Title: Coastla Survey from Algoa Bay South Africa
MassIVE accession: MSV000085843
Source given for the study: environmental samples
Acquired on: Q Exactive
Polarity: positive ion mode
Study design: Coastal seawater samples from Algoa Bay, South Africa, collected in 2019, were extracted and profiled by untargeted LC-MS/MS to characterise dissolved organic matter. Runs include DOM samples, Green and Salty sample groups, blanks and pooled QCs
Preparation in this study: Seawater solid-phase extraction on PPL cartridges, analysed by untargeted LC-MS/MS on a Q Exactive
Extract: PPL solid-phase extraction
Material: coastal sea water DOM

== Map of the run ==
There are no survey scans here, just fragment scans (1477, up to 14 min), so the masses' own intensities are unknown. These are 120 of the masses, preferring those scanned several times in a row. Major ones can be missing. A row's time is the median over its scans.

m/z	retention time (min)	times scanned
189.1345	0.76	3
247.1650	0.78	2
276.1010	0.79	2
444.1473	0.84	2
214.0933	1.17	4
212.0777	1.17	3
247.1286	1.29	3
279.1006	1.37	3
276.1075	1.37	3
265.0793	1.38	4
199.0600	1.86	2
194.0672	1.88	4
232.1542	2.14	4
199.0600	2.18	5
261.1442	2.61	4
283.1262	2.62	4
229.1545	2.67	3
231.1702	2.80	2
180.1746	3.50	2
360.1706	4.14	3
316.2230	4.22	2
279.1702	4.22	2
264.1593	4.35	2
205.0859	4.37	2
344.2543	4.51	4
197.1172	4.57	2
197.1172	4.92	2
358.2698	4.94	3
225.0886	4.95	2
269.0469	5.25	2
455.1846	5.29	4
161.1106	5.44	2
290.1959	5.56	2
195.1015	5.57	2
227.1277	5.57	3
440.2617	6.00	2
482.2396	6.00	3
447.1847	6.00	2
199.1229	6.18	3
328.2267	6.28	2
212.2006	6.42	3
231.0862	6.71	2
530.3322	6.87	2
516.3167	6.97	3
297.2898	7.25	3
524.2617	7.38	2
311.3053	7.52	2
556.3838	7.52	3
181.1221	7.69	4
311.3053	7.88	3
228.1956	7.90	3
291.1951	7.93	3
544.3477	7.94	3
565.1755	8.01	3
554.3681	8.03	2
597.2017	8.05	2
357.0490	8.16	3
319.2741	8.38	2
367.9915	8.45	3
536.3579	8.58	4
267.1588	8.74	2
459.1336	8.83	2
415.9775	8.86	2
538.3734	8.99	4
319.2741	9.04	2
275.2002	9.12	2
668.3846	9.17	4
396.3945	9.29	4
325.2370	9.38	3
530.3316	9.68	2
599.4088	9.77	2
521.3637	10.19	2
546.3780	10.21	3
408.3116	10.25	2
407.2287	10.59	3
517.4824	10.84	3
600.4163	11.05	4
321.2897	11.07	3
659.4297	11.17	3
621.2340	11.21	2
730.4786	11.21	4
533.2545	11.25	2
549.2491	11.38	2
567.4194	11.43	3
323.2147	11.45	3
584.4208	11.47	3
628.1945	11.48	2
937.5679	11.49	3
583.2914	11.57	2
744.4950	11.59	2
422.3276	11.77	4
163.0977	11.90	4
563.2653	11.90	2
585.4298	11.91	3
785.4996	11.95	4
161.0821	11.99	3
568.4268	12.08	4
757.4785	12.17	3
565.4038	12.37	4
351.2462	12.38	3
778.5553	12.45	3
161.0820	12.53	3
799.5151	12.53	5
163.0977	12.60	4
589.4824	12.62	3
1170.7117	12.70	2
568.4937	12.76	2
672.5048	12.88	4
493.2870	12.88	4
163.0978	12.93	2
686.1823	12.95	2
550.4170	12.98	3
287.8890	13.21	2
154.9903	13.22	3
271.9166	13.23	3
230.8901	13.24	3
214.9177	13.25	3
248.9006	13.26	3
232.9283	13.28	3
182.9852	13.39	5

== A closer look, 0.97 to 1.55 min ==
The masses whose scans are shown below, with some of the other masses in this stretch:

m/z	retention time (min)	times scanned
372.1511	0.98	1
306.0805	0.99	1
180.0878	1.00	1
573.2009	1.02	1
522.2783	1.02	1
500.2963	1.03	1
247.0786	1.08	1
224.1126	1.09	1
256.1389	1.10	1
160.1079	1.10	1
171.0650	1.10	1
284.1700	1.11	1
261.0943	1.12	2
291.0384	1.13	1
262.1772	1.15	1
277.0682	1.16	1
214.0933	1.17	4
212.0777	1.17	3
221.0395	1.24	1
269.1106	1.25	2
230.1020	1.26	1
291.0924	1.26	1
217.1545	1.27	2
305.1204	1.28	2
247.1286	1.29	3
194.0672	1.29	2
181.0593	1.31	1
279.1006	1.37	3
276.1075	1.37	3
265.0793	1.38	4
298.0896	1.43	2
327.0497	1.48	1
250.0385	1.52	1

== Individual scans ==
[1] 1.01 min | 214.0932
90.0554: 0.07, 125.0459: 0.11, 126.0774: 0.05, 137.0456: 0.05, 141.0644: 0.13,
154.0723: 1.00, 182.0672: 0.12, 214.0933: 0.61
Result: Likely formula C7H11N5O3 ([M+H]+, ion C7H12N5O3+). Confidence 1.00. Class: Carboxylic acids and derivatives.
Peak formulas, by exact mass:
  90.0554 = C3H8NO2+
  125.0459 = C4H5N4O+ loss of C3H7NO2
  137.0456 = C5H5N4O+ loss of C2H7NO2
  154.0723 = C5H8N5O+ loss of C2H4O2
  182.0672 = C6H8N5O2+ loss of CH4O
  214.0933 = precursor
Candidates for C7H11N5O3 [M+H]+, with the chance of each:
  18% COC(=O)CNc1nc(N)[nH]c(=O)c1N (in silico)
  82% none of these

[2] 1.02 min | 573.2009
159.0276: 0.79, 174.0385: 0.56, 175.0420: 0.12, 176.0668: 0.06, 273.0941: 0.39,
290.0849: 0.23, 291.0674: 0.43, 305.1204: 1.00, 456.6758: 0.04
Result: Ranked ion formulas (unconfirmed): C27H33N4O8S+ 0.10.

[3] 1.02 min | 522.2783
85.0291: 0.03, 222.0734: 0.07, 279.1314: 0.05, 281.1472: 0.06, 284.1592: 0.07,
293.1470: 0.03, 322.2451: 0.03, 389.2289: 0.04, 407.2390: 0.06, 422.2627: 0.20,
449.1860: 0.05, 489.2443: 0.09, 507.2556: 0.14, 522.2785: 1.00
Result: Likely formula C24H41N3O8 ([M+Na]+, ion C24H41N3NaO8+). This ion alone may not settle the call. Confidence 0.83.
Peak formulas, by exact mass:
  85.0291 = C4H5O2+
  222.0734 = C9H13NNaO4+
  279.1314 = C12H20N2NaO4+
  281.1472 = C12H22N2NaO4+
  284.1592 = C11H23N3NaO4+
  293.1470 = C13H22N2NaO4+
  407.2390 = C18H35N2O8+
  422.2627 = C20H37N3NaO5+
  507.2556 = C23H38N3NaO8+•
  522.2785 = precursor

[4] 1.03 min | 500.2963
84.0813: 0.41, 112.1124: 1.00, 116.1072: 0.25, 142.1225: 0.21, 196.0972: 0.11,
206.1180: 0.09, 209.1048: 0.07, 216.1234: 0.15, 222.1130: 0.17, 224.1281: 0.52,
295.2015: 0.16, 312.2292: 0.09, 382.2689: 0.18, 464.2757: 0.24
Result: Comes out with scan 3, and the two masses fit one molecule, C24H41N3O8, as [M+Na]+ there and [M+H]+ here. The ion is then C24H42N3O8+.
Peak formulas, by exact mass:
  84.0813 = C5H10N+
  112.1124 = C7H14N+
  116.1072 = C6H14NO+
  142.1225 = C8H16NO+
  196.0972 = C10H14NO3+
  206.1180 = C12H16NO2+
  216.1234 = C10H18NO4+
  222.1130 = C12H16NO3+
  224.1281 = C12H18NO3+
  295.2015 = C16H27N2O3+
  312.2292 = C16H30N3O3+
  464.2757 = C24H38N3O6+ loss of 2 H2O

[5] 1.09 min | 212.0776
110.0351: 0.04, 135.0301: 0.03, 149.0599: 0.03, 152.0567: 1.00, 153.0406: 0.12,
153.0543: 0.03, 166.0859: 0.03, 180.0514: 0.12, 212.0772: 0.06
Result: Likely formula C7H9N5O3 ([M+H]+, ion C7H10N5O3+). Confidence 0.96.
Peak formulas, by exact mass:
  110.0351 = C4H4N3O+
  152.0567 = C5H6N5O+ loss of C2H4O2
  153.0406 = C5H5N4O2+ loss of C2H5NO
  180.0514 = C6H6N5O2+ loss of CH4O
  212.0772 = precursor

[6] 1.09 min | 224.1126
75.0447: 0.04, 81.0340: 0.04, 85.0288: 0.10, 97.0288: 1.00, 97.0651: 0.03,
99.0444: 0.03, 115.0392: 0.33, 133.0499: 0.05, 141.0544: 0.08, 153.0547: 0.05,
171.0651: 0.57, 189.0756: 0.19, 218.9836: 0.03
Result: Likely formula C8H14O6 ([M+NH4]+, ion C8H18NO6+). Confidence 0.98.
Peak formulas, by exact mass:
  81.0340 = C5H5O+
  85.0288 = C4H5O2+
  97.0288 = C5H5O2+
  115.0392 = C5H7O3+
  133.0499 = C5H9O4+ loss of C3H9NO2
  141.0544 = C7H9O3+
  153.0547 = C8H9O3+
  171.0651 = C8H11O4+ loss of 2 H2O + NH3
  189.0756 = C8H13O5+ loss of H2O + NH3

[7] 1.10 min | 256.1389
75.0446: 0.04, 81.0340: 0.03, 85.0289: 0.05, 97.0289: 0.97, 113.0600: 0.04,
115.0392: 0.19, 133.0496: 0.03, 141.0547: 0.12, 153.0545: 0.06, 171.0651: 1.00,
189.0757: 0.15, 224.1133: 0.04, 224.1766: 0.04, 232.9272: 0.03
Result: Likely formula C9H18O7 ([M+NH4]+, ion C9H22NO7+). Confidence 0.86.
Peak formulas, by exact mass:
  75.0446 = C3H7O2+
  85.0289 = C4H5O2+
  97.0289 = C5H5O2+
  113.0600 = C6H9O2+
  115.0392 = C5H7O3+
  141.0547 = C7H9O3+
  153.0545 = C8H9O3+
  171.0651 = C8H11O4+
  189.0757 = C8H13O5+

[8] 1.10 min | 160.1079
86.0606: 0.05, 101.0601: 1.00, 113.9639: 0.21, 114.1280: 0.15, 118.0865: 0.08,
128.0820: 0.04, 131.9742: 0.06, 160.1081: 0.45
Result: Likely formula C6H13N3O2 ([M+H]+, ion C6H14N3O2+). Confidence 0.97. Class: Carboxylic acids and derivatives.
Peak formulas, by exact mass:
  86.0606 = C4H8NO+ loss of C2H6N2O
  101.0601 = C5H9O2+ loss of CH5N3
  118.0865 = C5H12NO2+ loss of CH2N2
  128.0820 = C5H10N3O+ loss of CH4O
  160.1081 = precursor
Candidates for C6H13N3O2 [M+H]+, with the chance of each:
  37% Guanidinobutyric acid methyl ester, COC(=O)CCCNC(=N)N
  7% delta-guanidinovaleric acid, N=C(N)NCCCCC(=O)O
  56% none of these

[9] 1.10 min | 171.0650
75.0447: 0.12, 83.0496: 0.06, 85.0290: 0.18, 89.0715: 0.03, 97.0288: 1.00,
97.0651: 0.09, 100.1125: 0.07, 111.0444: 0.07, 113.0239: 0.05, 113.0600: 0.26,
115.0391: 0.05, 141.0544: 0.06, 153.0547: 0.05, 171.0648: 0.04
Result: Elutes with scan 6, and the two masses fit one molecule, C8H14O6, as [M+NH4]+ there and [M+H-2H2O]+ here. That would make the ion C8H11O4+.
Peak formulas, by exact mass:
  75.0447 = C3H7O2+ loss of C5H4O2
  83.0496 = C5H7O+ loss of C3H4O3
  85.0290 = C4H5O2+ loss of C4H6O2
  97.0288 = C5H5O2+ loss of C3H6O2
  97.0651 = C6H9O+ loss of C2H2O3
  111.0444 = C6H7O2+ loss of C2H4O2
  113.0239 = C5H5O3+ loss of C3H6O
  113.0600 = C6H9O2+ loss of C2H2O2
  115.0391 = C5H7O3+ loss of C3H4O
  141.0544 = C7H9O3+ loss of CH2O
  153.0547 = C8H9O3+ loss of H2O
  171.0648 = precursor

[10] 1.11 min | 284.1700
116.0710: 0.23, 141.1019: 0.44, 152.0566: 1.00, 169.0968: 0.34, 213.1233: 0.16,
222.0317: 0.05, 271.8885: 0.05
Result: Fragments with one fitting formula: 141.1019 C7H13N2O+, 116.0710 C5H10NO2+.

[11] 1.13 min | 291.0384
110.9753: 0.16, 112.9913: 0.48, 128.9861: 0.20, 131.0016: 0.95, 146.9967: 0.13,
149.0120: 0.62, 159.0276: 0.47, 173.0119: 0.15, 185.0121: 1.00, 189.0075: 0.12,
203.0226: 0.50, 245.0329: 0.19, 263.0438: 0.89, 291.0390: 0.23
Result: Reads as metal adduct ion. Confidence 0.72.

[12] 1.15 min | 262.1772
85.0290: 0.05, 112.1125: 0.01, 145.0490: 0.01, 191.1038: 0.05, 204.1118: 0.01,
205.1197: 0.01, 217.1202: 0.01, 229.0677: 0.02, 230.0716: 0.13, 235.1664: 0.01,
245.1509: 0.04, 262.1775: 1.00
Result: Losses from the precursor: NH3 to 245.1509. Fragments with one fitting formula: 112.1125 C7H14N+, 85.0290 C4H5O2+.

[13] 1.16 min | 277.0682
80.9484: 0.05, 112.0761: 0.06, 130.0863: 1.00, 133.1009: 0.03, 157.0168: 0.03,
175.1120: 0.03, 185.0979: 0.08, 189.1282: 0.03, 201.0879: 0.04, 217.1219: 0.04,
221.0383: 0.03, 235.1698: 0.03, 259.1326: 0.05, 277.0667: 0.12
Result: Appears at about the same time as scan 7, and the two masses fit one molecule, C9H18O7, as [M+NH4]+ there and [M+K]+ here. The ion is then C9H18KO7+.

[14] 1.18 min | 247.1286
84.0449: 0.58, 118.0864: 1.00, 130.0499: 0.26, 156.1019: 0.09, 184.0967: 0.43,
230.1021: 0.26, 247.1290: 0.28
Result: Likely gamma-glutamylvaline, CC(C)C(NC(=O)CCC(N)C(=O)O)C(=O)O (C10H18N2O5, [M+H]+). Confidence 0.72. Class: Carboxylic acids and derivatives.
Peak formulas, by exact mass:
  84.0449 = C4H6NO+
  118.0864 = C5H12NO2+ from *NC(C(=O)O)C(C)C
  130.0499 = C5H8NO3+ from *C(=O)CCC(N)C(=O)O
  156.1019 = C8H14NO2+ loss of C2H5NO3
  184.0967 = C9H14NO3+ loss of CH5NO2
  230.1021 = C10H16NO5+ loss of NH3
  247.1290 = precursor
Candidates for C10H18N2O5 [M+H]+, with the chance of each:
  72% gamma-glutamylvaline, CC(C)C(NC(=O)CCC(N)C(=O)O)C(=O)O
  8% 2-amino-5-[[(1S)-1-carboxybutyl]amino]-5-oxopentanoic acid, CCCC(NC(=O)CCC(N)C(=O)O)C(=O)O
  20% none of these

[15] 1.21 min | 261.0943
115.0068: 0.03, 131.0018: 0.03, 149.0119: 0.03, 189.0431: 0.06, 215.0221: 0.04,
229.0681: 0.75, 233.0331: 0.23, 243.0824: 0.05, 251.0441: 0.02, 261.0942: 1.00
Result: Comes out with scan 7, and together they fit one molecule, C9H18O7, as [M+NH4]+ there and [M+Na]+ here. From this scan alone: Probably not a sample metabolite as such: calcium adduct ion, CaC9H21N2O2S+. Confidence 0.52.

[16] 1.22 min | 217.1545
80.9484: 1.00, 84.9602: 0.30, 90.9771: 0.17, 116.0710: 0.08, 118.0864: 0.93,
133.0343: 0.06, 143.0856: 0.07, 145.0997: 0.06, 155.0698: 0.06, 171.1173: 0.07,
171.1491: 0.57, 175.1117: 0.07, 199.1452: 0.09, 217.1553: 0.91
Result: Likely formula C10H20N2O3 ([M+H]+, ion C10H21N2O3+). Confidence 0.98. Class: Carboxylic acids and derivatives.
Peak formulas, by exact mass:
  116.0710 = C5H10NO2+
  118.0864 = C5H12NO2+ loss of C5H9NO
  171.1491 = C9H19N2O+ loss of CH2O2
  199.1452 = C10H19N2O2+ loss of H2O
  217.1553 = precursor

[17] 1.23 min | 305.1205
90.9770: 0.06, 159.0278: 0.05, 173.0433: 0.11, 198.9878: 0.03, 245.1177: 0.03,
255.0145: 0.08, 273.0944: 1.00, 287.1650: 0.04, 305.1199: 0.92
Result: Losses from the precursor: CH4O to 273.0944. Ranked ion formulas (unconfirmed): C17H21O3S+ 0.44.

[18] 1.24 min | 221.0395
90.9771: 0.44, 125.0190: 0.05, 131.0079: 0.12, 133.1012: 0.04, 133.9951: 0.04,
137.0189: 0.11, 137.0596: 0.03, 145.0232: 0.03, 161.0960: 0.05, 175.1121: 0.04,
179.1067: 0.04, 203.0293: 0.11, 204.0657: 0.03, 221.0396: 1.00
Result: Losses from the precursor: H2O to 203.0293. Ranked ion formulas (unconfirmed): C8H14O3PS+ 0.35.

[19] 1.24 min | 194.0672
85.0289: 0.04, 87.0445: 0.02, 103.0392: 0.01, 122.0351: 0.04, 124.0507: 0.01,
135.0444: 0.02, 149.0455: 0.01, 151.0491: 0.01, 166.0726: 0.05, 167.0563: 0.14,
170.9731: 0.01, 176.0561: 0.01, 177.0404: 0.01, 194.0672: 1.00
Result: Likely formula C7H7N5O2 ([M+H]+, ion C7H8N5O2+). Confidence 0.96. Class: Pteridines and derivatives.
Peak formulas, by exact mass:
  85.0289 = C4H5O2+
  122.0351 = C5H4N3O+ loss of C2H4N2O
  124.0507 = C5H6N3O+ loss of C2H2N2O
  149.0455 = C6H5N4O+ loss of CH3NO
  166.0726 = C6H8N5O+ loss of CO
  167.0563 = C6H7N4O2+ loss of HCN
  176.0561 = C7H6N5O+ loss of H2O
  177.0404 = C7H5N4O2+ loss of NH3
  194.0672 = precursor

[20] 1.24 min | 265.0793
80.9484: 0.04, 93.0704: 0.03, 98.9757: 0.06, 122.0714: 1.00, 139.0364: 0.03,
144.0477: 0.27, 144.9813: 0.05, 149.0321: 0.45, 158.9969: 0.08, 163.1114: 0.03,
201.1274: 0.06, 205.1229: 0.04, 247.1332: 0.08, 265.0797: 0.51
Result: Ion formula C10H14N2NaO5+; adduct and structure open.

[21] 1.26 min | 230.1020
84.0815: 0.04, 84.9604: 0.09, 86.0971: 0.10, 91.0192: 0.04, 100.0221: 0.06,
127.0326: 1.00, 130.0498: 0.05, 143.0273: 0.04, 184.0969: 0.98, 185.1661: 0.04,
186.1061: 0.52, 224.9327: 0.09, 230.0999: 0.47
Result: Appears at about the same time as scan 14, and together they fit one molecule, C10H18N2O5, as [M+H]+ there and [M+H-NH3]+ here. The ion is then C10H16NO5+.

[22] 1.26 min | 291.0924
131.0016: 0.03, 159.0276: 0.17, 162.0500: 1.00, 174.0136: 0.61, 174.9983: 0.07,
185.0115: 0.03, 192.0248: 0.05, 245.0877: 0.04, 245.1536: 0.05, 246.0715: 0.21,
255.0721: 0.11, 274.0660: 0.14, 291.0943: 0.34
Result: Comes out with scan 14, and together they fit one molecule, C10H18N2O5, as [M+H]+ there and [M+2Na-H]+ here. From this scan alone: Losses from the precursor: NH3 to 274.0660, 2 H2O to 255.0721, CH3NO to 246.0715, C5H7NO3 to 162.0500. Ranked ion formulas (unconfirmed): C11H20N2O3PS+ 0.22.

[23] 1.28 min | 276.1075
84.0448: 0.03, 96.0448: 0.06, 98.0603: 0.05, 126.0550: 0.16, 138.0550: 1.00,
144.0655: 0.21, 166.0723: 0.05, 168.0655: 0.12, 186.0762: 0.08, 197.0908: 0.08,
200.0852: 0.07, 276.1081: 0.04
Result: Ion formula C11H18NO7+; adduct and structure open. Confidence 1.00. Class: Organooxygen compounds.
Peak formulas, by exact mass:
  96.0448 = C5H6NO+
  98.0603 = C5H8NO+
  126.0550 = C6H8NO2+
  138.0550 = C7H8NO2+
  144.0655 = C6H10NO3+
  168.0655 = C8H10NO3+
  186.0762 = C8H12NO4+ loss of C3H6O3
  276.1081 = precursor

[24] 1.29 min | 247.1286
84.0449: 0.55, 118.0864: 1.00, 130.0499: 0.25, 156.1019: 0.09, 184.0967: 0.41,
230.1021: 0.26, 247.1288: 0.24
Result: Likely gamma-glutamylvaline, CC(C)C(NC(=O)CCC(N)C(=O)O)C(=O)O (C10H18N2O5, [M+H]+). Confidence 0.72. Class: Carboxylic acids and derivatives.
Peak formulas, by exact mass:
  84.0449 = C4H6NO+
  118.0864 = C5H12NO2+ from *NC(C(=O)O)C(C)C
  130.0499 = C5H8NO3+ from *C(=O)CCC(N)C(=O)O
  156.1019 = C8H14NO2+ loss of C2H5NO3
  184.0967 = C9H14NO3+ loss of CH5NO2
  230.1021 = C10H16NO5+ loss of NH3
  247.1288 = precursor
Candidates for C10H18N2O5 [M+H]+, with the chance of each:
  72% gamma-glutamylvaline, CC(C)C(NC(=O)CCC(N)C(=O)O)C(=O)O
  8% 2-amino-5-[[(1S)-1-carboxybutyl]amino]-5-oxopentanoic acid, CCCC(NC(=O)CCC(N)C(=O)O)C(=O)O
  20% none of these

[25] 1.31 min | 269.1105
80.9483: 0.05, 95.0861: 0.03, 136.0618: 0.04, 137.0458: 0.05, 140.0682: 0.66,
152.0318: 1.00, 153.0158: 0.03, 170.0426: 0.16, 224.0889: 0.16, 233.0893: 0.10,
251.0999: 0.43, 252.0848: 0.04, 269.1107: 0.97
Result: Comes out with scan 14, and together they fit one molecule, C10H18N2O5, as [M+H]+ there and [M+Na]+ here. That would make the ion C10H18N2NaO5+.
Peak formulas, by exact mass:
  140.0682 = C5H11NNaO2+
  152.0318 = C5H7NNaO3+
  170.0426 = C5H9NNaO4+ loss of C5H9NO
  224.0889 = C9H15NNaO4+ loss of CH3NO
  251.0999 = C10H16N2NaO4+ loss of H2O
  269.1107 = precursor
Candidates for C10H18N2O5 [M+Na]+, with the chance of each:
  9% gamma-glutamylvaline, CC(C)C(NC(=O)CCC(N)C(=O)O)C(=O)O
  7% CC(C)C(N)C(=O)OC(=O)CCC(N)C(=O)O
  84% none of these

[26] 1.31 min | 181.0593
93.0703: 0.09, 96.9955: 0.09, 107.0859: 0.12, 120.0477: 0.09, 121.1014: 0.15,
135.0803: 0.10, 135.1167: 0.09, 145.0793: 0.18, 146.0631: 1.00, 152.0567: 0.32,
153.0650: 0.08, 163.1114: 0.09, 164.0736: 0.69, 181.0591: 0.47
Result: Unknown.

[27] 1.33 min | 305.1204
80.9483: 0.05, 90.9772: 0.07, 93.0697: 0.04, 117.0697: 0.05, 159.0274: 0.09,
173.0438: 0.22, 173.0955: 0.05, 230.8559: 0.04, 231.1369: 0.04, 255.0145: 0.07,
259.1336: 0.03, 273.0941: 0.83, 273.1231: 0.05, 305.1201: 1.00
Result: Losses from the precursor: CH4O to 273.0941. Fragments with one fitting formula: 117.0697 C9H9+. Ranked ion formulas (unconfirmed): C17H21O3S+ 0.41.

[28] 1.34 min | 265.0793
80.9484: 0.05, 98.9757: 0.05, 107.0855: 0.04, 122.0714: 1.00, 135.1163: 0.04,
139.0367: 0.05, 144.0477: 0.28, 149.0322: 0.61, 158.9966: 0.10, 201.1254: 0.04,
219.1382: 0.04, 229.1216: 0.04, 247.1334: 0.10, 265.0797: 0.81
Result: Ion formula C10H14N2NaO5+; adduct and structure open.

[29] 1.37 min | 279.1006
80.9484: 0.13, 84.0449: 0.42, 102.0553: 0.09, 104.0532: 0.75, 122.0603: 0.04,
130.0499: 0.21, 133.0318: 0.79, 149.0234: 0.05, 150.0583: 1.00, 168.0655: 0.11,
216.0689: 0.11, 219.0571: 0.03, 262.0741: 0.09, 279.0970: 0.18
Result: C10H18N2O5S, seen as [M+H]+. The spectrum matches gamma-Glutamylmethionine, CSCCC(N=C(O)CCC(N)C(=O)O)C(=O)O (MSI level 2). Belongs to Carboxylic acids and derivatives.
Peak formulas, by exact mass:
  84.0449 = C4H6NO+
  102.0553 = C4H8NO2+ from *CCC(N)C(=O)O
  104.0532 = C4H10NS+
  122.0603 = C7H8NO+
  130.0499 = C5H8NO3+
  133.0318 = C5H9O2S+ from *C(CCSC)C(=O)O
  150.0583 = C5H12NO2S+
  168.0655 = C8H10NO3+
  216.0689 = C9H14NO3S+ loss of CH5NO2
  262.0741 = C10H16NO5S+ loss of NH3

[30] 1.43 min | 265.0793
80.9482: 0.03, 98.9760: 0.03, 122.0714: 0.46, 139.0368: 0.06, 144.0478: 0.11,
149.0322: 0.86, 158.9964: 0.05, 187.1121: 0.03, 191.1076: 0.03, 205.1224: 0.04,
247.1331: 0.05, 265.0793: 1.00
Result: Tentatively Thymidine, Cc1cn(C2CC(O)C(CO)O2)c(=O)[nH]c1=O or a related isomer (C10H14N2O5, [M+Na]+). Confidence 0.62. Class: Pyrimidine nucleosides.
Peak formulas, by exact mass:
  139.0368 = C5H8NaO3+
  149.0322 = C5H6N2NaO2+
  265.0793 = precursor
Candidates for C10H14N2O5 [M+Na]+, with the chance of each:
  48% Thymidine, Cc1cn(C2CC(O)C(CO)O2)c(=O)[nH]c1=O
  52% none of these

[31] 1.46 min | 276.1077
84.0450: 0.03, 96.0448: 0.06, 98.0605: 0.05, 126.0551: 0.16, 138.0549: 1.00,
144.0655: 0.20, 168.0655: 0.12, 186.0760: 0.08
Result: Ion formula C11H18NO7+; adduct and structure open. Confidence 1.00. Class: Organooxygen compounds.
Peak formulas, by exact mass:
  96.0448 = C5H6NO+
  98.0605 = C5H8NO+
  126.0551 = C6H8NO2+
  138.0549 = C7H8NO2+
  144.0655 = C6H10NO3+
  168.0655 = C8H10NO3+
  186.0760 = C8H12NO4+ loss of C3H6O3

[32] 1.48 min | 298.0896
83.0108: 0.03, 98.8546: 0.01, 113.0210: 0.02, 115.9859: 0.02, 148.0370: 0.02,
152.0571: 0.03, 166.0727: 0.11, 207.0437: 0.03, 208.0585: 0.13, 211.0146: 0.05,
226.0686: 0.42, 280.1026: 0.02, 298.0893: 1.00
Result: Likely formula C11H17NO7 ([M+Na]+, ion C11H17NNaO7+). Confidence 0.81.
Peak formulas, by exact mass:
  83.0108 = C2H4NaO2+
  113.0210 = C3H6NaO3+
  148.0370 = C6H7NNaO2+
  208.0585 = C8H11NNaO4+ loss of C3H6O3
  226.0686 = C8H13NNaO5+ loss of C3H4O2
  298.0893 = precursor
Candidates for C11H17NO7 [M+Na]+, with the chance of each:
  25% CC(O)=NC1C2OCC(O2)C(O)C1OC(C)C(=O)O
  10% CC(=O)NC1C2COC(O2)C(O)C1OC(C)C(=O)O
  5% C=CC(=O)OC(C(C=O)NC(C)=O)C(O)C(O)CO
  60% none of these

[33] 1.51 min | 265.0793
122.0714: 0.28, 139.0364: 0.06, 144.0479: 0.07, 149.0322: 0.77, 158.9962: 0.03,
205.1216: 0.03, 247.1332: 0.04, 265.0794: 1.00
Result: Tentatively Thymidine, Cc1cn(C2CC(O)C(CO)O2)c(=O)[nH]c1=O or a related isomer (C10H14N2O5, [M+Na]+). Confidence 0.62. Class: Pyrimidine nucleosides.
Peak formulas, by exact mass:
  139.0364 = C5H8NaO3+
  149.0322 = C5H6N2NaO2+
  265.0794 = precursor
Candidates for C10H14N2O5 [M+Na]+, with the chance of each:
  48% Thymidine, Cc1cn(C2CC(O)C(CO)O2)c(=O)[nH]c1=O
  52% none of these

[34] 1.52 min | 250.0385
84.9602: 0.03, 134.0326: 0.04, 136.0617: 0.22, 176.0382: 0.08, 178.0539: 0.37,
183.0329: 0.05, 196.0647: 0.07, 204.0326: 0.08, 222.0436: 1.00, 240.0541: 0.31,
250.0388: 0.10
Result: Probably not a sample metabolite as such: calcium adduct ion, CaC10H12NO4+. Confidence 0.94.

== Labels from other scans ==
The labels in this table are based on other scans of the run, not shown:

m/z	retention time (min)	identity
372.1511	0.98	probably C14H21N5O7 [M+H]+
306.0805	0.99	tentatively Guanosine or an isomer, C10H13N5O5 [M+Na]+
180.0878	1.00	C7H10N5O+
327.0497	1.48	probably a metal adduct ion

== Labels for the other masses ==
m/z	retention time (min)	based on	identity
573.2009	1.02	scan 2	unknown
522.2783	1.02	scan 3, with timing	probably [M+Na]+ of the molecule that gives 500.2963 (C24H41N3O8)
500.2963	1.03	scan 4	probably C24H41N3O8 [M+H]+
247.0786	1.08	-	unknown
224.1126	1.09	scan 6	probably C8H14O6 [M+NH4]+
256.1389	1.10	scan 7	probably C9H18O7 [M+NH4]+
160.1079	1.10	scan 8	probably C6H13N3O2 [M+H]+
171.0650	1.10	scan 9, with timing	probably [M+H-2H2O]+ of the molecule that gives 224.1126 (C8H14O6)
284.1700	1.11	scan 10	unknown
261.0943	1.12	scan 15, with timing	probably [M+Na]+ of the molecule that gives 256.1389 (C9H18O7)
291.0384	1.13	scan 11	probably a metal adduct ion
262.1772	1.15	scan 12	unknown
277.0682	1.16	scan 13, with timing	probably [M+K]+ of the molecule that gives 256.1389 (C9H18O7)
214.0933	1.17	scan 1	probably C7H11N5O3 [M+H]+
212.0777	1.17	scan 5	probably C7H9N5O3 [M+H]+
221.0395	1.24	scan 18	unknown
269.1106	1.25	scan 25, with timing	probably [M+Na]+ of the molecule that gives 247.1286 (likely gamma-glutamylvaline)
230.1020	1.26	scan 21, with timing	probably [M+H-NH3]+ of the molecule that gives 247.1286 (likely gamma-glutamylvaline)
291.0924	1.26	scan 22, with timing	probably [M+2Na-H]+ of the molecule that gives 247.1286 (likely gamma-glutamylvaline)
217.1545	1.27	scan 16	probably C10H20N2O3 [M+H]+
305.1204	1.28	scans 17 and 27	unknown
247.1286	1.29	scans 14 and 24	likely gamma-glutamylvaline, C10H18N2O5 [M+H]+
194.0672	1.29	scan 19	probably C7H7N5O2 [M+H]+
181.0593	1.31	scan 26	unknown
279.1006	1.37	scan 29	putatively gamma-Glutamylmethionine, C10H18N2O5S [M+H]+
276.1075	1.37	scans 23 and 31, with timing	probably [M+H]+ of the molecule that gives 298.0896 (C11H17NO7)
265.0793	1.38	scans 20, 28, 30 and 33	tentatively Thymidine or an isomer, C10H14N2O5 [M+Na]+
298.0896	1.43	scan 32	probably C11H17NO7 [M+Na]+
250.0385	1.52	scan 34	probably a calcium adduct ion

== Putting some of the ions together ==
- At 1.03 min, 2 masses probably come from one molecule, C24H41N3O8: 500.2963 [M+H]+ and 522.2783 [M+Na]+.
- At 1.09 min, 2 masses probably come from one molecule, C8H14O6: 224.1126 [M+NH4]+ and 171.0650 [M+H-2H2O]+.
- At 1.10 min, 3 masses probably come from one molecule, C9H18O7: 256.1389 [M+NH4]+, 261.0943 [M+Na]+ and 277.0682 [M+K]+.
- At 1.29 min, 4 masses probably come from one molecule, likely gamma-glutamylvaline (C10H18N2O5): 247.1286 [M+H]+, 269.1106 [M+Na]+, 291.0924 [M+2Na-H]+ and 230.1020 [M+H-NH3]+.
- At 1.43 min, 2 masses probably come from one molecule, C11H17NO7: 298.0896 [M+Na]+ and 276.1075 [M+H]+.